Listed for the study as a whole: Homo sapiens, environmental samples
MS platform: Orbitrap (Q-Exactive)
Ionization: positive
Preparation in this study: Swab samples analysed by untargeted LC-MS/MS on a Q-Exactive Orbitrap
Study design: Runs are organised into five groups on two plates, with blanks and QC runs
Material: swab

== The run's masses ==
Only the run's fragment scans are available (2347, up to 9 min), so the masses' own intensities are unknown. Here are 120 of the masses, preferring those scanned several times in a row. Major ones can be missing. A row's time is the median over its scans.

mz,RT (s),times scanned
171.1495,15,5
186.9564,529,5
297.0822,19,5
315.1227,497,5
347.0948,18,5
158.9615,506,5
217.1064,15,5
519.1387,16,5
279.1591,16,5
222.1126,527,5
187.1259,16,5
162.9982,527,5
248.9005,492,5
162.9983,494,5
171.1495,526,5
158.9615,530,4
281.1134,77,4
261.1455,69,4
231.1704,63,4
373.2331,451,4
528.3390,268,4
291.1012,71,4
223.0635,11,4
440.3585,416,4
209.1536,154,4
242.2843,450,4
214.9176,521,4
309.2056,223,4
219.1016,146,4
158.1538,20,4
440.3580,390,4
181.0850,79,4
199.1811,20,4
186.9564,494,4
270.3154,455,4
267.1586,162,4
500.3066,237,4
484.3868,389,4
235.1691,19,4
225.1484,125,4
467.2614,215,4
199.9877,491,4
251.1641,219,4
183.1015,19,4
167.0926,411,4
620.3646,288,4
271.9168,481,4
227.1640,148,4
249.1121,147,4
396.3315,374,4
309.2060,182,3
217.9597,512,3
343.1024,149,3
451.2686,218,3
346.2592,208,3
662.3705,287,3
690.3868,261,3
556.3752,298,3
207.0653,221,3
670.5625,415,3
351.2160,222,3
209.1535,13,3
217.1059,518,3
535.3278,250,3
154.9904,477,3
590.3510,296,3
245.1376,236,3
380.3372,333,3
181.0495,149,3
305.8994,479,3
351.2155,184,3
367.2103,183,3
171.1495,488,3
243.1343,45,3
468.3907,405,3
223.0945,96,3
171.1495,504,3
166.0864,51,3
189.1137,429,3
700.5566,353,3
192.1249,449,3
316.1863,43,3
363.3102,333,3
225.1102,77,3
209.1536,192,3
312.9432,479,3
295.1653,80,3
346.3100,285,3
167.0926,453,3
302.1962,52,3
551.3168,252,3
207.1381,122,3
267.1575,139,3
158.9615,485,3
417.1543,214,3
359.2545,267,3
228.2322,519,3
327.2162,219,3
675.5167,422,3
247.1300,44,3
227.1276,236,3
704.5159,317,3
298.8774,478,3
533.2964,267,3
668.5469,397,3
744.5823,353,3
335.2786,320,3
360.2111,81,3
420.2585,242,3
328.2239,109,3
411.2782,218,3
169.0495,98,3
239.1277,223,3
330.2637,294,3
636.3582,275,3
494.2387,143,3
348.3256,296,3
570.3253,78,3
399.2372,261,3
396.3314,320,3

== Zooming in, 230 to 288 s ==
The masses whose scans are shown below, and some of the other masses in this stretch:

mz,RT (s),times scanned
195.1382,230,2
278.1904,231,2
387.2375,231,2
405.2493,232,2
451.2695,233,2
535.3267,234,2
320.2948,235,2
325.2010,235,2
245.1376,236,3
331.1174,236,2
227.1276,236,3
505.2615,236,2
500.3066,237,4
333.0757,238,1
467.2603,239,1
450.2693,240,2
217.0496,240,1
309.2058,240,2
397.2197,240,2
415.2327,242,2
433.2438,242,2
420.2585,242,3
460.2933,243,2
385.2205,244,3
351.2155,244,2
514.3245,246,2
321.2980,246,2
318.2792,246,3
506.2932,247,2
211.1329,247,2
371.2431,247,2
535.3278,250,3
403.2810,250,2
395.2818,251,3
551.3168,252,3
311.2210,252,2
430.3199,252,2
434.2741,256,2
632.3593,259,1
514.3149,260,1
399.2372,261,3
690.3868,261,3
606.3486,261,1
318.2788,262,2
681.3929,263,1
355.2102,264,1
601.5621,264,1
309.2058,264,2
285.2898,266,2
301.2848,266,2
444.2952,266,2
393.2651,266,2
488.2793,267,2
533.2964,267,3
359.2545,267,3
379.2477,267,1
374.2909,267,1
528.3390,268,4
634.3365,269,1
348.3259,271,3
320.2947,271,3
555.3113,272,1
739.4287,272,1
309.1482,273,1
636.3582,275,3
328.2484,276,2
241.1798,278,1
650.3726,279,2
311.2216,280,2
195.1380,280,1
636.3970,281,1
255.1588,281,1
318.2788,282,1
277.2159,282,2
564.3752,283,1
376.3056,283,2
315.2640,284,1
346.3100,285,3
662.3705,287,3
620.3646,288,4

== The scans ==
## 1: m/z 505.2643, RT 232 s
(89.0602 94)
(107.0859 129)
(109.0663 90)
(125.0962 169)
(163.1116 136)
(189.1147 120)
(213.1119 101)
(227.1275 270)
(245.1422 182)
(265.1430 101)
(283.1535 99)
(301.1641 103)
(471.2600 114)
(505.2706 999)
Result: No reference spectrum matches. No confident formula. By mass alone: 125.0962 C8H13O+, 107.0859 C8H11+, 89.0602 C4H9O2+. Commonly read as 89.0602 (polyethylene glycol unit), though other structures fit.

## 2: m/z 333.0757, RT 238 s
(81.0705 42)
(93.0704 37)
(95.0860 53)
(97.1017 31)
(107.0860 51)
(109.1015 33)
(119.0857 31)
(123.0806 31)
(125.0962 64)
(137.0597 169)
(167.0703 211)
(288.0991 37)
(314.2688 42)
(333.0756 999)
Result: Best ion formula, uncertain: C20H13O5+. This spectrum alone may not be enough to confirm it.

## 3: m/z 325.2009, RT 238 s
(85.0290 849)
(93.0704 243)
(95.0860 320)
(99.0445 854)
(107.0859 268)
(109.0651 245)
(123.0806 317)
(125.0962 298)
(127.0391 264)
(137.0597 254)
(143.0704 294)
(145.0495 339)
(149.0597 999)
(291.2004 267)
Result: Likely formula C18H28O5 ([M+H]+, ion C18H29O5+).
Annotated peaks:
- 149.0597 C9H9O2+
- 145.0495 C6H9O4+
- 143.0704 C7H11O3+
- 137.0597 C8H9O2+
- 127.0391 C6H7O3+
- 125.0962 C8H13O+
- 123.0806 C8H11O+
- 109.0651 C7H9O+
- 107.0859 C8H11+
- 99.0445 C5H7O2+
- 95.0860 C7H11+
- 93.0704 C7H9+
- 85.0290 C4H5O2+
Structure candidates for C18H28O5 [M+H]+, most likely first:
- Hymeglusin, CC(=CC(=O)O)C=C(C)CC(C)CCCCC1OC(=O)C1CO 0.09
- CC12CC3OCCCC3OC1CC1OC3CCCOC3CC1O2 0.05
- not listed 0.86

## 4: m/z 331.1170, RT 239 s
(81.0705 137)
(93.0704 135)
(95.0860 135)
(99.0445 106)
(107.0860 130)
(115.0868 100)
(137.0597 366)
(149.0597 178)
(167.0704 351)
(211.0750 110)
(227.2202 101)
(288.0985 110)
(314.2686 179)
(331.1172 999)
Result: Likely formula C18H18O6 ([M+H]+, ion C18H19O6+).
Annotated peaks:
- 331.1172 C18H19O6+ precursor
- 288.0985 C16H16O5+•
- 211.0750 C14H11O2+
- 167.0704 C9H11O3+
- 149.0597 C9H9O2+
- 137.0597 C8H9O2+
- 107.0860 C8H11+
- 99.0445 C5H7O2+
- 95.0860 C7H11+
- 93.0704 C7H9+
- 81.0705 C6H9+

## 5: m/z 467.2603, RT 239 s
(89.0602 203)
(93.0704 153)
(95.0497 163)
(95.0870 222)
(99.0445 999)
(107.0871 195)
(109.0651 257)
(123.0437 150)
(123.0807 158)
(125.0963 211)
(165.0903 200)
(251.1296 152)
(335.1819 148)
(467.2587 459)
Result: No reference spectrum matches. No confident formula. By mass alone: 125.0963 C8H13O+, 123.0807 C8H11O+, 109.0651 C7H9O+, 99.0445 C5H7O2+, 95.0497 C6H7O+, 93.0704 C7H9+, 89.0602 C4H9O2+. Commonly read as 89.0602 (polyethylene glycol unit), though other structures fit.

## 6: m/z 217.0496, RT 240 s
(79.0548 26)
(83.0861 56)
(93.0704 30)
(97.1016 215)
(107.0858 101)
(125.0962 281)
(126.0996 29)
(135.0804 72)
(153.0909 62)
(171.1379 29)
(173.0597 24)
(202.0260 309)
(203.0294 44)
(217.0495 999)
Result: Best ion formula, uncertain: C12H9O4+.

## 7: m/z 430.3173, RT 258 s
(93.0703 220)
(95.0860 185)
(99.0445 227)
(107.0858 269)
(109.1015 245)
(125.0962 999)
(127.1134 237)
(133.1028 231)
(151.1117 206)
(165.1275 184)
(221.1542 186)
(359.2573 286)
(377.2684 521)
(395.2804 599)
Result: Likely formula C23H40O6 ([M+NH4]+, ion C23H44NO6+). A better scan would help confirm this.
Annotated peaks:
- 395.2804 C23H39O5+ (loss of H2O + NH3)
- 377.2684 C23H37O4+ (loss of 2 H2O + NH3)
- 359.2573 C23H35O3+
- 221.1542 C14H21O2+
- 165.1275 C11H17O+
- 151.1117 C10H15O+
- 125.0962 C8H13O+
- 109.1015 C8H13+
- 107.0858 C8H11+
- 99.0445 C5H7O2+
- 95.0860 C7H11+
- 93.0703 C7H9+

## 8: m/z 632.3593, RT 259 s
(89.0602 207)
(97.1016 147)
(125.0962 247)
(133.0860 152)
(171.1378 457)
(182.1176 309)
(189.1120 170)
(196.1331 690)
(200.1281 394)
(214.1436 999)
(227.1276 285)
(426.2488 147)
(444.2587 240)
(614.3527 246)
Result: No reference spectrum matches. No confident formula. By mass alone: 133.0860 C6H13O3+, 125.0962 C8H13O+, 97.1016 C7H13+, 89.0602 C4H9O2+. Commonly read as 133.0860 (polyethylene glycol unit), 89.0602 (polyethylene glycol unit), though other structures fit.

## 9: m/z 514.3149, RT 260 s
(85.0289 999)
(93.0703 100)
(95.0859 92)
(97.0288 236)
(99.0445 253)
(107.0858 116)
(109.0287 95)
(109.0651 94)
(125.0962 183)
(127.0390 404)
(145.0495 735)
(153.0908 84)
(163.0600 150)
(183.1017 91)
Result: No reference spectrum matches. Formula candidates: C30H44NO6+, score 0.32. By mass alone: 127.0390 C6H7O3+, 125.0962 C8H13O+, 109.0651 C7H9O+, 109.0287 C6H5O2+, 107.0858 C8H11+, 99.0445 C5H7O2+, 97.0288 C5H5O2+, 95.0859 C7H11+, 93.0703 C7H9+, 85.0289 C4H5O2+.

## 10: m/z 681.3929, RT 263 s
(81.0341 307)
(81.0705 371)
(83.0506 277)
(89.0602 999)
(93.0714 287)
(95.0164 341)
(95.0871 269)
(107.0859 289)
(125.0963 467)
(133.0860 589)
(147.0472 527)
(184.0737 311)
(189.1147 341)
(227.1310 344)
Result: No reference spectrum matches. No confident formula. By mass alone: 133.0860 C6H13O3+, 125.0963 C8H13O+, 107.0859 C8H11+, 89.0602 C4H9O2+, 81.0705 C6H9+, 81.0341 C5H5O+. Commonly read as 133.0860 (polyethylene glycol unit), 89.0602 (polyethylene glycol unit), though other structures fit.

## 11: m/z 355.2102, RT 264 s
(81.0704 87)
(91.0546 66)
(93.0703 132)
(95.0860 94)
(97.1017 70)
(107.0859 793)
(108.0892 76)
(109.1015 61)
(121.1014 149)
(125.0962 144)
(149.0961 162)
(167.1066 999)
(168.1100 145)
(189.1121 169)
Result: Likely formula C19H30O6 ([M+H]+, ion C19H31O6+).
Annotated peaks:
- 189.1121 C9H17O4+
- 167.1066 C10H15O2+
- 149.0961 C10H13O+
- 125.0962 C8H13O+
- 121.1014 C9H13+
- 109.1015 C8H13+
- 107.0859 C8H11+
- 97.1017 C7H13+
- 95.0860 C7H11+
- 93.0703 C7H9+
- 91.0546 C7H7+
- 81.0704 C6H9+

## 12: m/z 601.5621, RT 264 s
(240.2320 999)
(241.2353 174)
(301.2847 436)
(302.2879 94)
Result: Best ion formula, uncertain: C34H73N4O4+.
Annotated peaks:
- 301.2847 C17H37N2O2+
- 240.2320 C15H30NO+

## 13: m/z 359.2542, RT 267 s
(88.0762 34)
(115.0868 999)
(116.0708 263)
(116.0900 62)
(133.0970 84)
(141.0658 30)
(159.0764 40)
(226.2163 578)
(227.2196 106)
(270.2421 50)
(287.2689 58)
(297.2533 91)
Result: Best ion formula, uncertain: C18H35N2O5+. Another ion of the same compound would help confirm this.
Annotated peaks:
- 297.2533 C17H33N2O2+ (loss of CH2O3)
- 287.2689 C16H35N2O2+ (loss of C2O3)
- 270.2421 C16H32NO2+ (loss of C2H3NO3)
- 226.2163 C14H28NO+
- 133.0970 C5H13N2O2+
- 116.0708 C5H10NO2+
- 115.0868 C5H11N2O+

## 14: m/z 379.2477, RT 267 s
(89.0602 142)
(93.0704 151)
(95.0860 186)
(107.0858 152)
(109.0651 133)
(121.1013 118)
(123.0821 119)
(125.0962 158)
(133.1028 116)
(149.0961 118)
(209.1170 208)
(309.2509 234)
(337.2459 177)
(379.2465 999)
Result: Composition C22H35O5+; not identified further.
Annotated peaks:
- 379.2465 C22H35O5+ precursor
- 209.1170 C12H17O3+
- 149.0961 C10H13O+
- 125.0962 C8H13O+
- 121.1013 C9H13+
- 109.0651 C7H9O+
- 107.0858 C8H11+
- 95.0860 C7H11+
- 93.0704 C7H9+

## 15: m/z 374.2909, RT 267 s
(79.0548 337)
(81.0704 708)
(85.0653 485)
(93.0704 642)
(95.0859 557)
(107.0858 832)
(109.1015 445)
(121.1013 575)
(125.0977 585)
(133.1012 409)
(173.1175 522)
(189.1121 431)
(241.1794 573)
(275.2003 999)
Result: Likely formula C20H36O5 ([M+NH4]+, ion C20H40NO5+).
Annotated peaks:
- 275.2003 C18H27O2+
- 241.1794 C14H25O3+
- 189.1121 C9H17O4+
- 173.1175 C9H17O3+
- 133.1012 C10H13+
- 121.1013 C9H13+
- 109.1015 C8H13+
- 107.0858 C8H11+
- 95.0859 C7H11+
- 93.0704 C7H9+
- 85.0653 C5H9O+
- 81.0704 C6H9+
- 79.0548 C6H7+

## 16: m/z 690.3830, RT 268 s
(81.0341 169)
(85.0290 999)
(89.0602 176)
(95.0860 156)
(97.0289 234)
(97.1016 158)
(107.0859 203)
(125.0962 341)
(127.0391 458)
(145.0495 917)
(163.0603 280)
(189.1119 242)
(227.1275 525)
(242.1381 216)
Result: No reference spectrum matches. Formula candidates: C37H56NO11+, score 0.10. By mass alone: 127.0391 C6H7O3+, 125.0962 C8H13O+, 107.0859 C8H11+, 97.1016 C7H13+, 97.0289 C5H5O2+, 95.0860 C7H11+, 89.0602 C4H9O2+, 85.0290 C4H5O2+, 81.0341 C5H5O+. Commonly read as 89.0602 (polyethylene glycol unit), though other structures fit.

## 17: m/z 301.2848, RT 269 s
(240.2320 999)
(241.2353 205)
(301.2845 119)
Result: [M+H]+ of C17H36N2O2; probably lauramidopropyl dimethylamine oxide, CCCCCCCCCCCC(=O)NCCC[N+](C)(C)[O-] or a near isomer. Class: Fatty Acyls.
Annotated peaks:
- 301.2845 C17H37N2O2+ precursor
- 240.2320 C15H30NO+ (loss of C2H7NO)

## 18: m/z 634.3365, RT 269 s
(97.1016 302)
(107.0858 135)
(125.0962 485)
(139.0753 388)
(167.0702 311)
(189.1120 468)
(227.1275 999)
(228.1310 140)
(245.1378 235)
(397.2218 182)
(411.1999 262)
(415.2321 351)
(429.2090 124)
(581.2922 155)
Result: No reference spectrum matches. No confident formula. By mass alone: 125.0962 C8H13O+, 107.0858 C8H11+, 97.1016 C7H13+.

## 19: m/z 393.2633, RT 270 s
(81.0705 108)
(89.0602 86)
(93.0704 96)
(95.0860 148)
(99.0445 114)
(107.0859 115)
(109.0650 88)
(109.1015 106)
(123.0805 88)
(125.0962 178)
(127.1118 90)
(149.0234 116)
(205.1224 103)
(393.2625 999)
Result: Best ion formula, uncertain: C23H37O5+. A better scan would help confirm this.
Annotated peaks:
- 393.2625 C23H37O5+ precursor
- 205.1224 C13H17O2+
- 149.0234 C8H5O3+
- 127.1118 C8H15O+
- 125.0962 C8H13O+
- 123.0805 C8H11O+
- 109.1015 C8H13+
- 109.0650 C7H9O+
- 107.0859 C8H11+
- 99.0445 C5H7O2+
- 95.0860 C7H11+
- 93.0704 C7H9+
- 81.0705 C6H9+

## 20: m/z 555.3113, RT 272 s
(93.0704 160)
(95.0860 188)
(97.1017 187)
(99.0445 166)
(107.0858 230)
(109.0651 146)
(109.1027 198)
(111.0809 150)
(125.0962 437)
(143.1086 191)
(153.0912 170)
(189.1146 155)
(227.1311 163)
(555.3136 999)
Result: Best ion formula, uncertain: C27H48NaO10+.
Annotated peaks:
- 555.3136 C27H48NaO10+ precursor
- 153.0912 C9H13O2+
- 125.0962 C8H13O+
- 111.0809 C7H11O+
- 109.0651 C7H9O+
- 107.0858 C8H11+
- 99.0445 C5H7O2+
- 97.1017 C7H13+
- 95.0860 C7H11+
- 93.0704 C7H9+

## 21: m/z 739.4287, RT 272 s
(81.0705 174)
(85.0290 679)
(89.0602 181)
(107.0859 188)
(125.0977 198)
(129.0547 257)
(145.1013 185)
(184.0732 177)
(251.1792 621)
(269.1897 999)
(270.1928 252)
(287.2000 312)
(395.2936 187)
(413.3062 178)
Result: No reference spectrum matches. Formula candidates: C39H63O13+, score 0.12. By mass alone: 145.1013 C11H13+, 129.0547 C6H9O3+, 107.0859 C8H11+, 89.0602 C4H9O2+, 85.0290 C4H5O2+, 81.0705 C6H9+. Commonly read as 89.0602 (polyethylene glycol unit), though other structures fit.

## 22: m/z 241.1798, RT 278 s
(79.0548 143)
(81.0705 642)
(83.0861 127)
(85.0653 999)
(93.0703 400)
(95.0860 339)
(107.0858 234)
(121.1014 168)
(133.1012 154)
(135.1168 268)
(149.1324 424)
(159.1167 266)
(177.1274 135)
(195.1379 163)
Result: Composition C14H25O3+; not identified further. Class: Fatty Acyls.
Annotated peaks:
- 195.1379 C12H19O2+ (loss of C2H6O)
- 177.1274 C12H17O+
- 159.1167 C12H15+
- 149.1324 C11H17+ (loss of C3H8O3)
- 135.1168 C10H15+
- 121.1014 C9H13+
- 107.0858 C8H11+
- 95.0860 C7H11+
- 93.0703 C7H9+
- 85.0653 C5H9O+
- 83.0861 C6H11+
- 81.0705 C6H9+
- 79.0548 C6H7+

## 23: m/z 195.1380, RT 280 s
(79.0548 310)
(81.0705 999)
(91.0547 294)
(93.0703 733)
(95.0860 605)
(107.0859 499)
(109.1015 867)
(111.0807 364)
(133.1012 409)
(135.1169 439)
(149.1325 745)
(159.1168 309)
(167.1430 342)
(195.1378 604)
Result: Composition C12H19O2+; not identified further.
Annotated peaks:
- 195.1378 C12H19O2+ precursor
- 167.1430 C11H19O+ (loss of CO)
- 159.1168 C12H15+ (loss of 2 H2O)
- 149.1325 C11H17+ (loss of CH2O2)
- 135.1169 C10H15+ (loss of C2H4O2)
- 133.1012 C10H13+ (loss of C2H6O2)
- 111.0807 C7H11O+ (loss of C5H8O)
- 109.1015 C8H13+ (loss of C4H6O2)
- 107.0859 C8H11+ (loss of C4H8O2)
- 95.0860 C7H11+
- 93.0703 C7H9+
- 91.0547 C7H7+
- 81.0705 C6H9+
- 79.0548 C6H7+

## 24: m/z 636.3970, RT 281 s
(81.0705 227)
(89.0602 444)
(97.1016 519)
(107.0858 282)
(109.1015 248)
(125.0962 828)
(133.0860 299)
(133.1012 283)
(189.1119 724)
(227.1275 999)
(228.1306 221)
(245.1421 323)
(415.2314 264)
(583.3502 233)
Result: Composition C31H58NO12+; not identified further.
Annotated peaks:
- 583.3502 C31H51O10+ (loss of 2 H2O + NH3)
- 415.2314 C21H35O8+
- 245.1421 C15H19NO2+•
- 227.1275 C12H19O4+
- 189.1119 C9H17O4+
- 133.1012 C10H13+
- 133.0860 C6H13O3+
- 125.0962 C8H13O+
- 109.1015 C8H13+
- 107.0858 C8H11+
- 97.1016 C7H13+
- 89.0602 C4H9O2+
- 81.0705 C6H9+

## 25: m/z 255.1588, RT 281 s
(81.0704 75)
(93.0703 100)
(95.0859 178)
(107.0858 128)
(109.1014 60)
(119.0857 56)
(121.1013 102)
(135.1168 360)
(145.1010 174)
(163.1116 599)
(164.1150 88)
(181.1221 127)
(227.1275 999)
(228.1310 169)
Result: Likely formula C14H22O4 ([M+H]+, ion C14H23O4+).
Annotated peaks:
- 227.1275 C12H19O4+ (loss of C2H4)
- 181.1221 C11H17O2+ (loss of C3H6O2)
- 163.1116 C11H15O+ (loss of C3H8O3)
- 145.1010 C11H13+
- 135.1168 C10H15+
- 121.1013 C9H13+
- 119.0857 C9H11+
- 109.1014 C8H13+
- 107.0858 C8H11+
- 95.0859 C7H11+
- 93.0703 C7H9+
- 81.0704 C6H9+

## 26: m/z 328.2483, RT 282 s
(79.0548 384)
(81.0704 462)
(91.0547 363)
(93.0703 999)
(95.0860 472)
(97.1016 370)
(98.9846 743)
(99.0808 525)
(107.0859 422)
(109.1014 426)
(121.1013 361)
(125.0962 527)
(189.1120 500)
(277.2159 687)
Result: Composition C18H34NO4+; not identified further.
Annotated peaks:
- 189.1120 C9H17O4+
- 125.0962 C8H13O+
- 121.1013 C9H13+
- 109.1014 C8H13+
- 107.0859 C8H11+
- 99.0808 C6H11O+
- 97.1016 C7H13+
- 95.0860 C7H11+
- 93.0703 C7H9+
- 91.0547 C7H7+
- 81.0704 C6H9+
- 79.0548 C6H7+

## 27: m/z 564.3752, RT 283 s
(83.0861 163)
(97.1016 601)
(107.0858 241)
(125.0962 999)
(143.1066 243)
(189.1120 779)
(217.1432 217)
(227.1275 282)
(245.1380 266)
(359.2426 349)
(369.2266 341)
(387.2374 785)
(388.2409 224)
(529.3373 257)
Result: Likely formula C28H50O10 ([M+NH4]+, ion C28H54NO10+).
Annotated peaks:
- 529.3373 C28H49O9+ (loss of H2O + NH3)
- 387.2374 C20H35O7+
- 359.2426 C19H35O6+
- 245.1380 C12H21O5+
- 227.1275 C12H19O4+
- 217.1432 C11H21O4+
- 189.1120 C9H17O4+
- 143.1066 C8H15O2+
- 125.0962 C8H13O+
- 107.0858 C8H11+
- 97.1016 C7H13+
- 83.0861 C6H11+

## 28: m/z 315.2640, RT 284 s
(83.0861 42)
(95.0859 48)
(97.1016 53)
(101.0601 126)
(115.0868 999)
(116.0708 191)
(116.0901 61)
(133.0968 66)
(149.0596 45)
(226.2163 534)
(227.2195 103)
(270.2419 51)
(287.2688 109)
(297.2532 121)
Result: Likely formula C17H34N2O3 ([M+H]+, ion C17H35N2O3+).
Annotated peaks:
- 297.2532 C17H33N2O2+ (loss of H2O)
- 287.2688 C16H35N2O2+ (loss of CO)
- 270.2419 C16H32NO2+ (loss of CH3NO)
- 226.2163 C14H28NO+ (loss of C3H7NO2)
- 149.0596 C9H9O2+
- 133.0968 C5H13N2O2+
- 116.0708 C5H10NO2+
- 115.0868 C5H11N2O+
- 101.0601 C5H9O2+
- 97.1016 C7H13+
- 95.0859 C7H11+
- 83.0861 C6H11+

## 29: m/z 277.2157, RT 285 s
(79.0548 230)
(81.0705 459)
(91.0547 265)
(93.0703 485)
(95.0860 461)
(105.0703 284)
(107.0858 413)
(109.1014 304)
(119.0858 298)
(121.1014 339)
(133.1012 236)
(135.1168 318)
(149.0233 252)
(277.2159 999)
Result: Composition C18H29O2+; not identified further.
Annotated peaks:
- 277.2159 C18H29O2+ precursor
- 135.1168 C10H15+
- 133.1012 C10H13+
- 121.1014 C9H13+
- 119.0858 C9H11+
- 109.1014 C8H13+
- 107.0858 C8H11+
- 105.0703 C8H9+
- 95.0860 C7H11+
- 93.0703 C7H9+
- 91.0547 C7H7+
- 81.0705 C6H9+
- 79.0548 C6H7+

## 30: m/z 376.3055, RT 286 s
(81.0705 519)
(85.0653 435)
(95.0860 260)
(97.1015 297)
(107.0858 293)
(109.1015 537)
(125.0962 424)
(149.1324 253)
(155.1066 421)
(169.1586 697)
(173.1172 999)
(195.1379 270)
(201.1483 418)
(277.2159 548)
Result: Likely formula C20H38O5 ([M+NH4]+, ion C20H42NO5+).
Annotated peaks:
- 277.2159 C18H29O2+
- 201.1483 C11H21O3+
- 195.1379 C12H19O2+
- 173.1172 C9H17O3+
- 169.1586 C11H21O+
- 155.1066 C9H15O2+
- 149.1324 C11H17+
- 125.0962 C8H13O+
- 109.1015 C8H13+
- 107.0858 C8H11+
- 97.1015 C7H13+
- 95.0860 C7H11+
- 85.0653 C5H9O+
- 81.0705 C6H9+

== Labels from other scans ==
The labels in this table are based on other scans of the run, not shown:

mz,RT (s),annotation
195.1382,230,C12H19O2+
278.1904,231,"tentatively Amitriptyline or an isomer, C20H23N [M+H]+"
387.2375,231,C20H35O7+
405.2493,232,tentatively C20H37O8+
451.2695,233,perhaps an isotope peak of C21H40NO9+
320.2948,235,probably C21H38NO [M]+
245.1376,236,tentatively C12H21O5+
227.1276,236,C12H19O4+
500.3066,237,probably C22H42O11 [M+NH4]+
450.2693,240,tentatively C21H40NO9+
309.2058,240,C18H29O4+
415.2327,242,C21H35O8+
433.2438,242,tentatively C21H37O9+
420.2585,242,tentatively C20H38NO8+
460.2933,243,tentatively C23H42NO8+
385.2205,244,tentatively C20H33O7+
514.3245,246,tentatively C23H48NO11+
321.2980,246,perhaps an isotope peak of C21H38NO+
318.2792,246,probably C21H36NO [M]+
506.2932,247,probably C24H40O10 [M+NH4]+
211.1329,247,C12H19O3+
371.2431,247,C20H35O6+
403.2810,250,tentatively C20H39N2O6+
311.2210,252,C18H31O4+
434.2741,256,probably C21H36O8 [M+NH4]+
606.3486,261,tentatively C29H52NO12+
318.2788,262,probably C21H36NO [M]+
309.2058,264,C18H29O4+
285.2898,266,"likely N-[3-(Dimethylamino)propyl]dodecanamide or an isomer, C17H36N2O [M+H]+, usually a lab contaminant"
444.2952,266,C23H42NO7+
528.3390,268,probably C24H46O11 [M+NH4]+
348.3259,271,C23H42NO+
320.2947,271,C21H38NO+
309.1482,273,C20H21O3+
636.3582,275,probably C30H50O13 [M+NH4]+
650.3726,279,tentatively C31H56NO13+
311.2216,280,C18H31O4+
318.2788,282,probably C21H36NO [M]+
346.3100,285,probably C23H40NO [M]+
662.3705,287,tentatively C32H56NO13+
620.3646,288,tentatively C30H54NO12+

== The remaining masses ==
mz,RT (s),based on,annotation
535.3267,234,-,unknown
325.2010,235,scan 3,probably C18H28O5 [M+H]+
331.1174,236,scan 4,probably C18H18O6 [M+H]+
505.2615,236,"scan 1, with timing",probably [M+Na]+ of the molecule that gives 500.3066 (C22H42O11)
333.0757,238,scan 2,tentatively C20H13O5+
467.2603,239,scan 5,unknown
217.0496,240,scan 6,tentatively C12H9O4+
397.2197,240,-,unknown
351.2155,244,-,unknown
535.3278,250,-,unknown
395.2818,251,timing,probably [M+H-H2O]+ of the molecule that gives 430.3199 (C23H40O6)
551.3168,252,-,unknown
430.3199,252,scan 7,probably C23H40O6 [M+NH4]+
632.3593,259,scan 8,unknown
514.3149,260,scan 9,unknown
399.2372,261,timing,probably [M+H-H2O]+ of the molecule that gives 434.2741 (C21H36O8)
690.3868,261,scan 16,unknown
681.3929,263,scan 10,unknown
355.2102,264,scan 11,probably C19H30O6 [M+H]+
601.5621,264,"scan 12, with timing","probably [2M+H]+ of the molecule that gives 301.2848 (likely lauramidopropyl dimethylamine oxide or an isomer), usually a lab contaminant"
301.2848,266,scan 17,"likely lauramidopropyl dimethylamine oxide or an isomer, C17H36N2O2 [M+H]+, usually a lab contaminant"
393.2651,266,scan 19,tentatively C23H37O5+
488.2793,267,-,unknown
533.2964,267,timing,probably [M+Na]+ of the molecule that gives 528.3390 (C24H46O11)
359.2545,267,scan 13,tentatively C18H35N2O5+
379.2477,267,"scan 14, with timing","C22H35O5+, though it may just be [M+Na]+ of the molecule that gives 374.2909 (C20H36O5)"
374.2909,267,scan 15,probably C20H36O5 [M+NH4]+
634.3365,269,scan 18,unknown
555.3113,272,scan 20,tentatively C27H48NaO10+
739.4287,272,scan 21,unknown
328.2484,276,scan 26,C18H34NO4+
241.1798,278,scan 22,C14H25O3+
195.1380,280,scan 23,C12H19O2+
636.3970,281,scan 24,C31H58NO12+
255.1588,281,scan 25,probably C14H22O4 [M+H]+
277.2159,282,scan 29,C18H29O2+
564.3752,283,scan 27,probably C28H50O10 [M+NH4]+
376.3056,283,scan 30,probably C20H38O5 [M+NH4]+
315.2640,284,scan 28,probably C17H34N2O3 [M+H]+

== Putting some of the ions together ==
- At 237 s, 2 masses probably come from one molecule, C22H42O11: 500.3066 [M+NH4]+ and 505.2615 [M+Na]+.
- At 252 s, 2 masses probably come from one molecule, C23H40O6: 430.3199 [M+NH4]+ and 395.2818 [M+H-H2O]+.
- At 256 s, 2 masses probably come from one molecule, C21H36O8: 434.2741 [M+NH4]+ and 399.2372 [M+H-H2O]+.
- At 266 s, 2 masses probably come from one molecule, likely lauramidopropyl dimethylamine oxide or an isomer (C17H36N2O2), usually a lab contaminant: 301.2848 [M+H]+ and 601.5621 [2M+H]+.
- At 268 s, 2 masses probably come from one molecule, C24H46O11: 528.3390 [M+NH4]+ and 533.2964 [M+Na]+.